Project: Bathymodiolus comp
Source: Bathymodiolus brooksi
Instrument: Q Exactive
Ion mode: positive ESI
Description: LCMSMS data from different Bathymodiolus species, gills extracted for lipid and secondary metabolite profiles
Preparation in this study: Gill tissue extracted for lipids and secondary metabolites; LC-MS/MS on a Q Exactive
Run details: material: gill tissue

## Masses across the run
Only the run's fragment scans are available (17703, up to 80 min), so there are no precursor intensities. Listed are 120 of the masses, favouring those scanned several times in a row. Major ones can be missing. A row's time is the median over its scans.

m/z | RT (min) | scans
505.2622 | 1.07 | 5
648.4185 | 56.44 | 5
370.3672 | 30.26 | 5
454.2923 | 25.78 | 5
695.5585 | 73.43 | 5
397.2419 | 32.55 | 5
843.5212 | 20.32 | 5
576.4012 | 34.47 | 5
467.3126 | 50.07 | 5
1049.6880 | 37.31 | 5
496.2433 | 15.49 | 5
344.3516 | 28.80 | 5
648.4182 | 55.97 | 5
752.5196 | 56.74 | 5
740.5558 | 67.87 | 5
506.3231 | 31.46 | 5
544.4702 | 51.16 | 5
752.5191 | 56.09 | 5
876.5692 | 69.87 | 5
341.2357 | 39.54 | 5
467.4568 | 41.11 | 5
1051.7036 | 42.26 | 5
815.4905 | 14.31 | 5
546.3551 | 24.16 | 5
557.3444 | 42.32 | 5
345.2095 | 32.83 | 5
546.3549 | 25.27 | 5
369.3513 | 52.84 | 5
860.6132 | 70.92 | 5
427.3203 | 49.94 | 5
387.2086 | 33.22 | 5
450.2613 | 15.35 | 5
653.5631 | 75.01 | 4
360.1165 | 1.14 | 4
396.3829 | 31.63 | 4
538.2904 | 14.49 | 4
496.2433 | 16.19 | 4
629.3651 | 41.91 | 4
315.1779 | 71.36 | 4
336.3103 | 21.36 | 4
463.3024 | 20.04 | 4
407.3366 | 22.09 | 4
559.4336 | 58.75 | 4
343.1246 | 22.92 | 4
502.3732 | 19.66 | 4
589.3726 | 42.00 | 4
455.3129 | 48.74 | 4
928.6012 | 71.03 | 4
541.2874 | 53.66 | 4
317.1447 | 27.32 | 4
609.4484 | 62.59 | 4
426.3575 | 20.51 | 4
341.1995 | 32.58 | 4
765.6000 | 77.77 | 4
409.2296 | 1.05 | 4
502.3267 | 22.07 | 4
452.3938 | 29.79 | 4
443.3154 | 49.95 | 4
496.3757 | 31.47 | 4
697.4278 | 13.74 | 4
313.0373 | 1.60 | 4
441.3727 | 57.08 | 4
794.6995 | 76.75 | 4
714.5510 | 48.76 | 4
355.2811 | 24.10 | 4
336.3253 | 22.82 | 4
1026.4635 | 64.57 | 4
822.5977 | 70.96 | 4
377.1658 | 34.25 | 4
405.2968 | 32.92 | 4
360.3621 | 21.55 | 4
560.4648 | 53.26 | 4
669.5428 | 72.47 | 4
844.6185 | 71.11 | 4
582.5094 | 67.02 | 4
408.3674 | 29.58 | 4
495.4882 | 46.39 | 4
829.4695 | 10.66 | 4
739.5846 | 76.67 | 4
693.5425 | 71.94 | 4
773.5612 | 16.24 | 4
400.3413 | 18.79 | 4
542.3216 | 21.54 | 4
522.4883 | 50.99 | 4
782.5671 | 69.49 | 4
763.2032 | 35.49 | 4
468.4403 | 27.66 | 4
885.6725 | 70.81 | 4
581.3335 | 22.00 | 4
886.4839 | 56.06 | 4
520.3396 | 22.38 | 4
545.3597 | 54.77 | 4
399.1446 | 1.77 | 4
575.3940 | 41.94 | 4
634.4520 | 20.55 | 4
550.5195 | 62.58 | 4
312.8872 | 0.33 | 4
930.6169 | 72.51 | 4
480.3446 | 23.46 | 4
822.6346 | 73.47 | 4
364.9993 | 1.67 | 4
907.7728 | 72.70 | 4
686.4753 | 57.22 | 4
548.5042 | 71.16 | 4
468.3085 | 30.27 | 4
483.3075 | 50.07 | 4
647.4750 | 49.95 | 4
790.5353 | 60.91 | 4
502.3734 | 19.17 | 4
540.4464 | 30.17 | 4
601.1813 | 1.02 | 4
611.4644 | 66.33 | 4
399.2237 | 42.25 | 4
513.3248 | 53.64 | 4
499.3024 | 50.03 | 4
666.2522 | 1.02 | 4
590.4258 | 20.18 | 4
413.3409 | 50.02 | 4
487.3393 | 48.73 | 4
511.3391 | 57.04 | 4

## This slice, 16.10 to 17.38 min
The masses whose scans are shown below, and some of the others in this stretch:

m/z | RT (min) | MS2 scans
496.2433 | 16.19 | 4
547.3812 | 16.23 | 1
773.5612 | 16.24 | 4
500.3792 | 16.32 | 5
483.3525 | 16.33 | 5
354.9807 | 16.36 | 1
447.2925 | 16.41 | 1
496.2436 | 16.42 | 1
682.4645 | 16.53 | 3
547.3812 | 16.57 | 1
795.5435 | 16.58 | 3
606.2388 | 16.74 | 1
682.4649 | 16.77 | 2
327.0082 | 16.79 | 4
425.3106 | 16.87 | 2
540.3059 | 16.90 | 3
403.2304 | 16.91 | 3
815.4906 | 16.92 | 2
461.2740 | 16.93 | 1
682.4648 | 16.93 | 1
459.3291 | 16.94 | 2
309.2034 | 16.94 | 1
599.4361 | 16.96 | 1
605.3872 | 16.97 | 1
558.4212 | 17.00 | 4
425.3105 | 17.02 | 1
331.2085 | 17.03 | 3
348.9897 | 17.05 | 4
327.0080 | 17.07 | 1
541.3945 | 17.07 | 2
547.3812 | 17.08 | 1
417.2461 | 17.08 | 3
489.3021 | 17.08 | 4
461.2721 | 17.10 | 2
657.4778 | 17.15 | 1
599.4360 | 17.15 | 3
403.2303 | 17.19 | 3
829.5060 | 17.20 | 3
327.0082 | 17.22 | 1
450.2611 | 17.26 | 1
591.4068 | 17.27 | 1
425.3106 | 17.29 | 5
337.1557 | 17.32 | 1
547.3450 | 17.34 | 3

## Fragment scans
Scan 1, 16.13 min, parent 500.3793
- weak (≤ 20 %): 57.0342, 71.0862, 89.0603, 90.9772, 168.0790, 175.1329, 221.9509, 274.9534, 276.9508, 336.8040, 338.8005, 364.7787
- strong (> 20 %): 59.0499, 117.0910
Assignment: PPG (8), CC(O)COC(C)COC(C)COC(C)COC(C)COC(C)COC(C)COC(C)CO or a close isomer (C24H50O9, [M+NH4]+). Class: Organooxygen compounds.
Structure candidates for C24H50O9 [M+NH4]+, most likely first:
- PPG (8), CC(O)COC(C)COC(C)COC(C)COC(C)COC(C)COC(C)COC(C)CO 40%
- CC(O)COC(C)COC(C)COC(C)COCC(C)OCC(C)OCC(C)OCC(C)O 10%
- none of these 50%
Annotated peaks:
- m/z 175.1329 C9H19O3+
- m/z 117.0910 C6H13O2+
- m/z 59.0499 C3H7O+
- m/z 57.0342 C3H5O+

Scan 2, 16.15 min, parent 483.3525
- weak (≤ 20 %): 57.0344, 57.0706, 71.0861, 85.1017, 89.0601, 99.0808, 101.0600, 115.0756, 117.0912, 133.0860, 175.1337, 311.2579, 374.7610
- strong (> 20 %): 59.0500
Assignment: [M+H]+, C24H50O9, CC(COC(C)COC(C)COC(C)COC(C)CO)OCC(C)OCC(C)OCC(C)O, PPG (8) [level 2] No standard was run, so an isomer is possible. Belongs to Organooxygen compounds.
Annotated peaks:
- m/z 175.1337 C9H19O3+
- m/z 117.0912 C6H13O2+
- m/z 115.0756 C6H11O2+
- m/z 99.0808 C6H11O+
- m/z 59.0500 C3H7O+
- m/z 57.0344 C3H5O+

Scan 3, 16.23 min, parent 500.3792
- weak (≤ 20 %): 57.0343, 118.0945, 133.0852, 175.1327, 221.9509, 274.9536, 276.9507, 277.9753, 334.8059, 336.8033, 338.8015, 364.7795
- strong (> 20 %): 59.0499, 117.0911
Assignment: PPG (8), CC(O)COC(C)COC(C)COC(C)COC(C)COC(C)COC(C)COC(C)CO or a close isomer (C24H50O9, [M+NH4]+). Class: Organooxygen compounds.
Structure candidates for C24H50O9 [M+NH4]+, most likely first:
- PPG (8), CC(O)COC(C)COC(C)COC(C)COC(C)COC(C)COC(C)COC(C)CO 40%
- CC(O)COC(C)COC(C)COC(C)COCC(C)OCC(C)OCC(C)OCC(C)O 10%
- none of these 50%
Annotated peaks:
- m/z 175.1327 C9H19O3+
- m/z 117.0911 C6H13O2+
- m/z 59.0499 C3H7O+
- m/z 57.0343 C3H5O+

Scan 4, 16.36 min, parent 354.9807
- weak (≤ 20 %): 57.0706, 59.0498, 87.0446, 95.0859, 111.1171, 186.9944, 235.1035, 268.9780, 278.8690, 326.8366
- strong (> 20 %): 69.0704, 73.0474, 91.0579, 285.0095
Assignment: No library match. No formula scored well. By mass alone: 95.0859 C7H11+, 87.0446 C4H7O2+, 69.0704 C5H9+, 59.0498 C3H7O+, 57.0706 C4H9+.

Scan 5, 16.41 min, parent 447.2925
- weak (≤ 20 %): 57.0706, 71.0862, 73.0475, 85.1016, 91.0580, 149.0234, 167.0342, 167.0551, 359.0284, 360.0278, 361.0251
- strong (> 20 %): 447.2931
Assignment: Ion formula C21H44NaO8+; adduct and structure open. Another ion of the same compound would help confirm this.

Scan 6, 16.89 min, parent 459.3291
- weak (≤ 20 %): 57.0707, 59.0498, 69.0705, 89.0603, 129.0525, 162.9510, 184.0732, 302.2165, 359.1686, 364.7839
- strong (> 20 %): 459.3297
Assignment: Tentative composition C23H48NaO7+.
Annotated peaks:
- m/z 459.3297 precursor
- m/z 129.0525 C4H10NaO3+
- m/z 89.0603 C4H9O2+
- m/z 69.0705 C5H9+
- m/z 59.0498 C3H7O+
- m/z 57.0707 C4H9+

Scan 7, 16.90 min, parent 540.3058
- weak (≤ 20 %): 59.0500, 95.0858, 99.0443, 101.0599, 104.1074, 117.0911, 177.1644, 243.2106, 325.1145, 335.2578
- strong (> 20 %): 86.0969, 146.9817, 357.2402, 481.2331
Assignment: A weak lead: LPC 18:3, C26H48NO7P, [M+Na]+.
Annotated peaks:
- m/z 481.2331 C23H39NaO7P+ (C3H9N lost)
- m/z 335.2578 C21H35O3+
- m/z 243.2106 C18H27+
- m/z 177.1644 C13H21+
- m/z 146.9817 C2H5NaO4P+
- m/z 117.0911 C6H13O2+
- m/z 104.1074 C5H14NO+
- m/z 101.0599 C5H9O2+
- m/z 99.0443 C5H7O2+
- m/z 86.0969 C5H12N+
- m/z 59.0500 C3H7O+

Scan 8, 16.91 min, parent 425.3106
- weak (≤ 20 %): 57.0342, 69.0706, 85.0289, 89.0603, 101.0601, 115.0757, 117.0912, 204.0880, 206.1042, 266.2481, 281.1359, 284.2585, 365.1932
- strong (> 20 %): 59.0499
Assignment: Likely PPG (7), CC(O)COC(C)COC(C)COC(C)COC(C)COC(C)COC(C)CO (C21H44O8, [M+H]+). Class: Organooxygen compounds.
Structure candidates for C21H44O8 [M+H]+, most likely first:
- PPG (7), CC(O)COC(C)COC(C)COC(C)COC(C)COC(C)COC(C)CO 71%
- none of these 29%
Annotated peaks:
- m/z 117.0912 C6H13O2+
- m/z 101.0601 C5H9O2+
- m/z 85.0289 C4H5O2+
- m/z 59.0499 C3H7O+
- m/z 57.0342 C3H5O+

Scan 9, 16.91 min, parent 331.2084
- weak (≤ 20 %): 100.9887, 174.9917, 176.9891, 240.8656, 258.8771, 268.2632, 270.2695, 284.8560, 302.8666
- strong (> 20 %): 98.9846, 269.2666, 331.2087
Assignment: Ion formula C15H32NaO6+; adduct and structure open. Another ion of the same compound would help confirm this. Much of the strong signal is not assigned to this ion.

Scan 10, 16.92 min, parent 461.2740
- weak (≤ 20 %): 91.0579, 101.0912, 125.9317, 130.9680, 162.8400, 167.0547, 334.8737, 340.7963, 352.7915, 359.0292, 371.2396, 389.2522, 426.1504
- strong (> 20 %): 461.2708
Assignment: Reads as siloxane background ion. This scan alone may not settle the call.

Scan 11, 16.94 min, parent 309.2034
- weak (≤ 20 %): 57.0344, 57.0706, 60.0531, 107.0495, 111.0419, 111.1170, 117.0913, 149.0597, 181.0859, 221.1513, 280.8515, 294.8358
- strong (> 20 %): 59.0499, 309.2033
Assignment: [M+Na]+ of C16H30O4; best candidate, uncertain: 2,2,4-Trimethyl-1,3-pentadienol diisobutyrate, CC(C)C(=O)OCC(C)(C)C(OC(=O)C(C)C)C(C)C.
Structure candidates for C16H30O4 [M+Na]+, most likely first:
- 2,2,4-Trimethyl-1,3-pentadienol diisobutyrate, CC(C)C(=O)OCC(C)(C)C(OC(=O)C(C)C)C(C)C 52%
- none of these 48%
Annotated peaks:
- m/z 309.2033 precursor
- m/z 221.1513 C12H22NaO2+ (C4H8O2 lost)
- m/z 117.0913 C6H13O2+
- m/z 111.1170 C8H15+
- m/z 111.0419 C4H8NaO2+
- m/z 107.0495 C7H7O+
- m/z 59.0499 C3H7O+
- m/z 57.0344 C3H5O+

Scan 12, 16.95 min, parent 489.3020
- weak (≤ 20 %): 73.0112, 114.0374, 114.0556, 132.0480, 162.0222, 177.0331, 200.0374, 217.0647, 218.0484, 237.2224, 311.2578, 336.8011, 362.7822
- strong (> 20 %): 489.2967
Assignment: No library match. No formula scored well. By mass alone: 114.0556 C5H8NO2+.

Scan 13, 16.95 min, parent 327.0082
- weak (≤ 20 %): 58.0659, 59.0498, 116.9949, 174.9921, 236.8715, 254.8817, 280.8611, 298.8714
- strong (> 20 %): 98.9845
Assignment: Tentative composition C9H19Cl3O4P+.

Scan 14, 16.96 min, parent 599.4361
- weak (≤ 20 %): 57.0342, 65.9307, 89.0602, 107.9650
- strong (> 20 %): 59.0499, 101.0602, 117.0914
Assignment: Tentatively CC(O)COC(C)COC(C)COC(C)COC(C)COCC(C)OCC(C)OCC(C)OCC(C)OCC(C)O or a related isomer (C30H62O11, [M+H]+). Class: Organooxygen compounds.
Annotated peaks:
- m/z 117.0914 C6H13O2+
- m/z 101.0602 C5H9O2+
- m/z 89.0602 C4H9O2+
- m/z 59.0499 C3H7O+
- m/z 57.0342 C3H5O+

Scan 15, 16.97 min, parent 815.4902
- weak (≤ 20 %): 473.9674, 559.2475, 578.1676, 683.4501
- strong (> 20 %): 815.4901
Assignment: Tentative composition C44H72NaO12+.

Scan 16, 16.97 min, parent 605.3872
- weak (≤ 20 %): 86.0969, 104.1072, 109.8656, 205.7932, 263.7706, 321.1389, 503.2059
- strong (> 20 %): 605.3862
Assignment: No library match. No formula scored well. By mass alone: 104.1072 C5H14NO+, 86.0969 C5H12N+. Possible markers: 104.1072 (choline), 86.0969 (leucine or isoleucine immonium).

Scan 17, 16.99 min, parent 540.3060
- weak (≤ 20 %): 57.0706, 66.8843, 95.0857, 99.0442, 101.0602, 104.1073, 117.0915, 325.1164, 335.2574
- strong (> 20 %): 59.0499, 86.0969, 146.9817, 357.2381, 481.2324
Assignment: A weak lead: LPC 18:3, C26H48NO7P, [M+Na]+.
Annotated peaks:
- m/z 481.2324 C23H39NaO7P+ (C3H9N lost)
- m/z 335.2574 C19H36NaO3+
- m/z 146.9817 C2H5NaO4P+
- m/z 117.0915 C6H13O2+
- m/z 104.1073 C5H14NO+
- m/z 101.0602 C5H9O2+
- m/z 99.0442 C5H7O2+
- m/z 86.0969 C5H12N+
- m/z 59.0499 C3H7O+

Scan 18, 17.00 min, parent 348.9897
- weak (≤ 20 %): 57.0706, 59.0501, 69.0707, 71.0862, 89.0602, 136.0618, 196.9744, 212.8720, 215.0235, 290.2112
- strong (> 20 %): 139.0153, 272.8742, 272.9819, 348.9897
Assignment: Likely Tris(1-chloro-2-propyl)phosphate, CC(CCl)OP(=O)(OC(C)CCl)OC(C)CCl or a close isomer (C9H18Cl3O4P, [M+Na]+). Class: Organic phosphoric acids and derivatives.
Structure candidates for C9H18Cl3O4P [M+Na]+, most likely first:
- Tris(1-chloro-2-propyl)phosphate, CC(CCl)OP(=O)(OC(C)CCl)OC(C)CCl 47%
- Tris(3-chloropropyl) phosphate, O=P(OCCCCl)(OCCCCl)OCCCCl 9%
- Tris(2-chloropropyl) phosphate, CC(Cl)COP(=O)(OCC(C)Cl)OCC(C)Cl 6%
- bis(1-chloropropan-2-yl) 2-chloropropyl phosphate, CC(Cl)COP(=O)(OC(C)CCl)OC(C)CCl 5%
- none of these 33%
Annotated peaks:
- m/z 348.9897 precursor
- m/z 272.9819 C6H13Cl2NaO4P+ (C3H5Cl lost)
- m/z 69.0707 C5H9+
- m/z 57.0706 C4H9+

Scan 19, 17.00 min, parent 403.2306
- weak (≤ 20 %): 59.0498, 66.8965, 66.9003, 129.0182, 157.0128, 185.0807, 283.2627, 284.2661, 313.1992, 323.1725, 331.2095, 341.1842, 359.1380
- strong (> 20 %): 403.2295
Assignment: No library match. No formula scored well. By mass alone: 59.0498 C3H7O+.

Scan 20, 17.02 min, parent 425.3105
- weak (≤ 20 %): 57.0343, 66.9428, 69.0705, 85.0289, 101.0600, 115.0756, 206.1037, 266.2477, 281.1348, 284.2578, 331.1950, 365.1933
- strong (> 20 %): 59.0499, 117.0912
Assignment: Likely PPG (7), CC(O)COC(C)COC(C)COC(C)COC(C)COC(C)COC(C)CO (C21H44O8, [M+H]+). Class: Organooxygen compounds.
Structure candidates for C21H44O8 [M+H]+, most likely first:
- PPG (7), CC(O)COC(C)COC(C)COC(C)COC(C)COC(C)COC(C)CO 71%
- none of these 29%
Annotated peaks:
- m/z 117.0912 C6H13O2+
- m/z 101.0600 C5H9O2+
- m/z 85.0289 C4H5O2+
- m/z 59.0499 C3H7O+
- m/z 57.0343 C3H5O+

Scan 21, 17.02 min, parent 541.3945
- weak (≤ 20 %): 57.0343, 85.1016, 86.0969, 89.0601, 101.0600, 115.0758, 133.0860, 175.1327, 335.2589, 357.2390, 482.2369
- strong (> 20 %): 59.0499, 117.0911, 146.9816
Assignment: Likely PPG (9), CC(O)COC(C)COC(C)COC(C)COC(C)COC(C)COC(C)COC(C)COC(C)CO or a close isomer (C27H56O10, [M+H]+). Class: Organooxygen compounds.
Structure candidates for C27H56O10 [M+H]+, most likely first:
- PPG (9), CC(O)COC(C)COC(C)COC(C)COC(C)COC(C)COC(C)COC(C)COC(C)CO 44%
- none of these 56%
Annotated peaks:
- m/z 117.0911 C6H13O2+
- m/z 101.0600 C5H9O2+
- m/z 89.0601 C4H9O2+
- m/z 59.0499 C3H7O+

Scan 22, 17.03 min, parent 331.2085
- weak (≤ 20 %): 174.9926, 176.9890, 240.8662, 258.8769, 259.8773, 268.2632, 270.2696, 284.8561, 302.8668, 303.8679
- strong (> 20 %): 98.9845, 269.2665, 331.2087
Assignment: Ion formula C15H32NaO6+; adduct and structure open. Another ion of the same compound would help confirm this. Much of the strong signal is not assigned to this ion.

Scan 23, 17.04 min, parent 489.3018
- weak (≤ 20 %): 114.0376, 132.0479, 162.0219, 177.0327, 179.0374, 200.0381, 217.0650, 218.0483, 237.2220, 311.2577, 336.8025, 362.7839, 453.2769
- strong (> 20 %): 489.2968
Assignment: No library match. No formula scored well.

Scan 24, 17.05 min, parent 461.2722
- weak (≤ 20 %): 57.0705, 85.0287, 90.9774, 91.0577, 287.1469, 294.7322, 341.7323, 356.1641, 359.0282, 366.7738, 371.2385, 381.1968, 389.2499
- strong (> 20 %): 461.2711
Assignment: Tentative composition C21H42NaO9+. This scan alone may not settle the call.

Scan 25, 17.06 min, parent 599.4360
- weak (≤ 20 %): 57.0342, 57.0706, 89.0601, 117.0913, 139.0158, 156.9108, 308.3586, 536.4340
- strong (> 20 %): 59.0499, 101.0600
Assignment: Tentatively CC(O)COC(C)COC(C)COC(C)COC(C)COCC(C)OCC(C)OCC(C)OCC(C)OCC(C)O or a related isomer (C30H62O11, [M+H]+). Class: Organooxygen compounds.
Annotated peaks:
- m/z 117.0913 C6H13O2+
- m/z 101.0600 C5H9O2+
- m/z 89.0601 C4H9O2+
- m/z 59.0499 C3H7O+
- m/z 57.0342 C3H5O+

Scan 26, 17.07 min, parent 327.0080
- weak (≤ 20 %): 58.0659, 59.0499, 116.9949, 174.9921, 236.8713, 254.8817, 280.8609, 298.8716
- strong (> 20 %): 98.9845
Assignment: Tentative composition C9H19Cl3O4P+.

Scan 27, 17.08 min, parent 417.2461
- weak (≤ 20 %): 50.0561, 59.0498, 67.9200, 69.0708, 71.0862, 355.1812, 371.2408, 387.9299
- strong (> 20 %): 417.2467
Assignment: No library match. No formula scored well. Losses from the precursor: CH2O2 to 371.2408. By mass alone: 71.0862 C5H11+, 59.0498 C3H7O+.

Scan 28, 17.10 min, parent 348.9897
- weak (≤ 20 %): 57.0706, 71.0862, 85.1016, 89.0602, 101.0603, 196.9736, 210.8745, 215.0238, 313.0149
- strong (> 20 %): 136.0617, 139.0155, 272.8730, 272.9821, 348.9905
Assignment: Likely Tris(1-chloro-2-propyl)phosphate, CC(CCl)OP(=O)(OC(C)CCl)OC(C)CCl or a close isomer (C9H18Cl3O4P, [M+Na]+). Class: Organic phosphoric acids and derivatives.
Structure candidates for C9H18Cl3O4P [M+Na]+, most likely first:
- Tris(1-chloro-2-propyl)phosphate, CC(CCl)OP(=O)(OC(C)CCl)OC(C)CCl 47%
- Tris(3-chloropropyl) phosphate, O=P(OCCCCl)(OCCCCl)OCCCCl 9%
- Tris(2-chloropropyl) phosphate, CC(Cl)COP(=O)(OCC(C)Cl)OCC(C)Cl 6%
- bis(1-chloropropan-2-yl) 2-chloropropyl phosphate, CC(Cl)COP(=O)(OC(C)CCl)OC(C)CCl 5%
- none of these 33%
Annotated peaks:
- m/z 348.9905 precursor
- m/z 196.9736 C3H8ClNaO4P+
- m/z 71.0862 C5H11+

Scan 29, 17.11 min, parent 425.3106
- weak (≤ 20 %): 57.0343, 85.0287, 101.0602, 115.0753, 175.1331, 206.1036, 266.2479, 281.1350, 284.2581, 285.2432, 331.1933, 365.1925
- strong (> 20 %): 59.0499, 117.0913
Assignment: Likely PPG (7), CC(O)COC(C)COC(C)COC(C)COC(C)COC(C)COC(C)CO (C21H44O8, [M+H]+). Class: Organooxygen compounds.
Structure candidates for C21H44O8 [M+H]+, most likely first:
- PPG (7), CC(O)COC(C)COC(C)COC(C)COC(C)COC(C)COC(C)CO 71%
- none of these 29%
Annotated peaks:
- m/z 117.0913 C6H13O2+
- m/z 101.0602 C5H9O2+
- m/z 85.0287 C4H5O2+
- m/z 59.0499 C3H7O+
- m/z 57.0343 C3H5O+

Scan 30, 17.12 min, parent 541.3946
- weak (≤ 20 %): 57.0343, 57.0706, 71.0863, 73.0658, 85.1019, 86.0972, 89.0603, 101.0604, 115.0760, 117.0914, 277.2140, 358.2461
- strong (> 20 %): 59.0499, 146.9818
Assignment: Likely PPG (9), CC(O)COC(C)COC(C)COC(C)COC(C)COC(C)COC(C)COC(C)COC(C)CO or a close isomer (C27H56O10, [M+H]+). Class: Organooxygen compounds.
Structure candidates for C27H56O10 [M+H]+, most likely first:
- PPG (9), CC(O)COC(C)COC(C)COC(C)COC(C)COC(C)COC(C)COC(C)COC(C)CO 44%
- none of these 56%
Annotated peaks:
- m/z 117.0914 C6H13O2+
- m/z 101.0604 C5H9O2+
- m/z 89.0603 C4H9O2+
- m/z 59.0499 C3H7O+
- m/z 57.0343 C3H5O+

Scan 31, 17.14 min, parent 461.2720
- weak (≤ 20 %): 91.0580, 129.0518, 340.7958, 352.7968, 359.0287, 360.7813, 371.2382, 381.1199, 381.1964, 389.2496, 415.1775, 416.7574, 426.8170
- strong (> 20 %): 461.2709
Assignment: Tentative composition C21H42NaO9+. This scan alone may not settle the call.

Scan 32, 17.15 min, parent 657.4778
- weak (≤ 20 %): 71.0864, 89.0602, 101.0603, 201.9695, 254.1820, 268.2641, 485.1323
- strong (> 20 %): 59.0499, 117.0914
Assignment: [M+H]+ of C33H68O12; best candidate, uncertain: PPG (11), CC(O)COC(C)COC(C)COC(C)COC(C)COC(C)COC(C)COC(C)COC(C)COC(C)COC(C)CO. Class: Organooxygen compounds.
Structure candidates for C33H68O12 [M+H]+, most likely first:
- PPG (11), CC(O)COC(C)COC(C)COC(C)COC(C)COC(C)COC(C)COC(C)COC(C)COC(C)COC(C)CO 68%
- none of these 32%
Annotated peaks:
- m/z 117.0914 C6H13O2+
- m/z 101.0603 C5H9O2+
- m/z 89.0602 C4H9O2+
- m/z 59.0499 C3H7O+

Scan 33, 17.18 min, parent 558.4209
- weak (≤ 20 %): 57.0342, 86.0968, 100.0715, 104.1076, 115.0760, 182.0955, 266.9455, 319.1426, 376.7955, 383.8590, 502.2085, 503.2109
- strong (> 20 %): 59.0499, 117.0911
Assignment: [M+NH4]+ of C27H56O10; best candidate, uncertain: PPG (9), CC(O)COC(C)COC(C)COC(C)COC(C)COC(C)COC(C)COC(C)COC(C)CO. Class: Organooxygen compounds.
Structure candidates for C27H56O10 [M+NH4]+, most likely first:
- PPG (9), CC(O)COC(C)COC(C)COC(C)COC(C)COC(C)COC(C)COC(C)COC(C)CO 56%
- none of these 44%
Annotated peaks:
- m/z 117.0911 C6H13O2+
- m/z 115.0760 C6H11O2+
- m/z 59.0499 C3H7O+
- m/z 57.0342 C3H5O+

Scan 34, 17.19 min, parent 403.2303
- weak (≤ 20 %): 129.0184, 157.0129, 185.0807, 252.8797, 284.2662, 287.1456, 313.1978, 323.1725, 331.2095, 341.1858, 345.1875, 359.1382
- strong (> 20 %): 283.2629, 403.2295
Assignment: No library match. No formula scored well. By mass alone: 129.0184 C5H5O4+.

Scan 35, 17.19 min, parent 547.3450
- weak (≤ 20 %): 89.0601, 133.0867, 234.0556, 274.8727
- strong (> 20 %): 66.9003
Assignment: Ion formula C26H52NaO10+; adduct and structure open. Another ion of the same compound would help confirm this.

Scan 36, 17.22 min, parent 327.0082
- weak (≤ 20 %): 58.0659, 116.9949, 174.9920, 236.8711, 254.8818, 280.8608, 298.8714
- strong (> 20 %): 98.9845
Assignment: Tentative composition C9H19Cl3O4P+. Class: Organic phosphoric acids and derivatives.
Structure candidates for C9H18Cl3O4P [M+H]+, most likely first:
- Tris(1-chloro-2-propyl)phosphate, CC(CCl)OP(=O)(OC(C)CCl)OC(C)CCl 22%
- none of these 78%

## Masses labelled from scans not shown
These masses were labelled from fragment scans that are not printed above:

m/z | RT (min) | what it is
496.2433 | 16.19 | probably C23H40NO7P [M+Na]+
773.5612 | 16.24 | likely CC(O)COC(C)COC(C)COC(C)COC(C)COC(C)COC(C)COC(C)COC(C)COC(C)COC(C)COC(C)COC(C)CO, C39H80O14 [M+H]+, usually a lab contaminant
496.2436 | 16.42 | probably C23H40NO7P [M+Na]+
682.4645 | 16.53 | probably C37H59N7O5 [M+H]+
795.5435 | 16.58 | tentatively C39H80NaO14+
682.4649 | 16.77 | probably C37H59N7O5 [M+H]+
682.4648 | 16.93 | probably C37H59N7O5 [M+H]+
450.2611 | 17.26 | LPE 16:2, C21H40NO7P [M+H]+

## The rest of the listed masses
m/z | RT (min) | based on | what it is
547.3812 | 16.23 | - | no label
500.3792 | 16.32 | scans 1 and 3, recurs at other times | PPG (8) or an isomer, C24H50O9 [M+NH4]+, usually a lab contaminant (perhaps background, or a peak's tail)
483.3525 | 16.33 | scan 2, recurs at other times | putatively PPG (8), C24H50O9 [M+H]+, usually a lab contaminant (perhaps background, or a peak's tail)
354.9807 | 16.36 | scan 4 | no label
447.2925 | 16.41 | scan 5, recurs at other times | probably C21H44NaO8+ (perhaps background, or a peak's tail)
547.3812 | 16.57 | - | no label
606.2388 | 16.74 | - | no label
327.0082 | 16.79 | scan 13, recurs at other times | tentatively C9H19Cl3O4P+ (perhaps background, or a peak's tail)
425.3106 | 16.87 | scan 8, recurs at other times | likely PPG (7), C21H44O8 [M+H]+, usually a lab contaminant (perhaps background, or a peak's tail)
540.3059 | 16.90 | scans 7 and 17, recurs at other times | tentatively LPC 18:3, C26H48NO7P [M+Na]+ (perhaps background, or a peak's tail)
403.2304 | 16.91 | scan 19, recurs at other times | no label (perhaps background, or a peak's tail)
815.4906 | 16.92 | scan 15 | tentatively C44H72NaO12+
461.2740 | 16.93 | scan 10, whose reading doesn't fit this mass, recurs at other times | no label (perhaps background, or a peak's tail)
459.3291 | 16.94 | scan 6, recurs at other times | tentatively C23H48NaO7+ (perhaps background, or a peak's tail)
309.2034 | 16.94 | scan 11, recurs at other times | tentatively 2,2,4-Trimethyl-1,3-pentadienol diisobutyrate, C16H30O4 [M+Na]+, usually a lab contaminant (perhaps background, or a peak's tail)
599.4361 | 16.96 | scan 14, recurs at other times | tentatively CC(O)COC(C)COC(C)COC(C)COC(C)COCC(C)OCC(C)OCC(C)OCC(C)OCC(C)O or an isomer, C30H62O11 [M+H]+, usually a lab contaminant (perhaps background, or a peak's tail)
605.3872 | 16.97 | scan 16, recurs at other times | no label (perhaps background, or a peak's tail)
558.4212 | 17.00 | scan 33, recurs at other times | tentatively PPG (9), C27H56O10 [M+NH4]+, usually a lab contaminant (perhaps background, or a peak's tail)
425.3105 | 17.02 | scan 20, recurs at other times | likely PPG (7), C21H44O8 [M+H]+, usually a lab contaminant (perhaps background, or a peak's tail)
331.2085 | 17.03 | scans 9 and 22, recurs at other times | probably C15H32NaO6+ (the spectrum may be mixed) (perhaps background, or a peak's tail)
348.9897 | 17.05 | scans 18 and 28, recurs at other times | likely Tris(1-chloro-2-propyl)phosphate or an isomer, C9H18Cl3O4P [M+Na]+, usually a lab contaminant (perhaps background, or a peak's tail)
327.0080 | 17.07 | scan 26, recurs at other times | tentatively C9H19Cl3O4P+ (perhaps background, or a peak's tail)
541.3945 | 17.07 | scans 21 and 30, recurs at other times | likely PPG (9) or an isomer, C27H56O10 [M+H]+, usually a lab contaminant (perhaps background, or a peak's tail)
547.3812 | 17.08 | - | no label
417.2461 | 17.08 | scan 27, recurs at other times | no label (perhaps background, or a peak's tail)
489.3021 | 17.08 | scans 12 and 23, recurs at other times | no label (perhaps background, or a peak's tail)
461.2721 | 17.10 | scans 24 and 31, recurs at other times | tentatively C21H42NaO9+ (perhaps background, or a peak's tail)
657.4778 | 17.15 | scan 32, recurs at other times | tentatively PPG (11), C33H68O12 [M+H]+, usually a lab contaminant (perhaps background, or a peak's tail)
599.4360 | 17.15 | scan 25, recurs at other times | tentatively CC(O)COC(C)COC(C)COC(C)COC(C)COCC(C)OCC(C)OCC(C)OCC(C)OCC(C)O or an isomer, C30H62O11 [M+H]+, usually a lab contaminant (perhaps background, or a peak's tail)
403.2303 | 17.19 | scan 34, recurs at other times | no label (perhaps background, or a peak's tail)
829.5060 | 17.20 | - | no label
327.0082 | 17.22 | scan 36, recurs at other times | tentatively C9H19Cl3O4P+ (perhaps background, or a peak's tail)
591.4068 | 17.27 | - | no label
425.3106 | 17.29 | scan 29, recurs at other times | likely PPG (7), C21H44O8 [M+H]+, usually a lab contaminant (perhaps background, or a peak's tail)
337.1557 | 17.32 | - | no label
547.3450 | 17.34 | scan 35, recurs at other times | probably C26H52NaO10+ (perhaps background, or a peak's tail)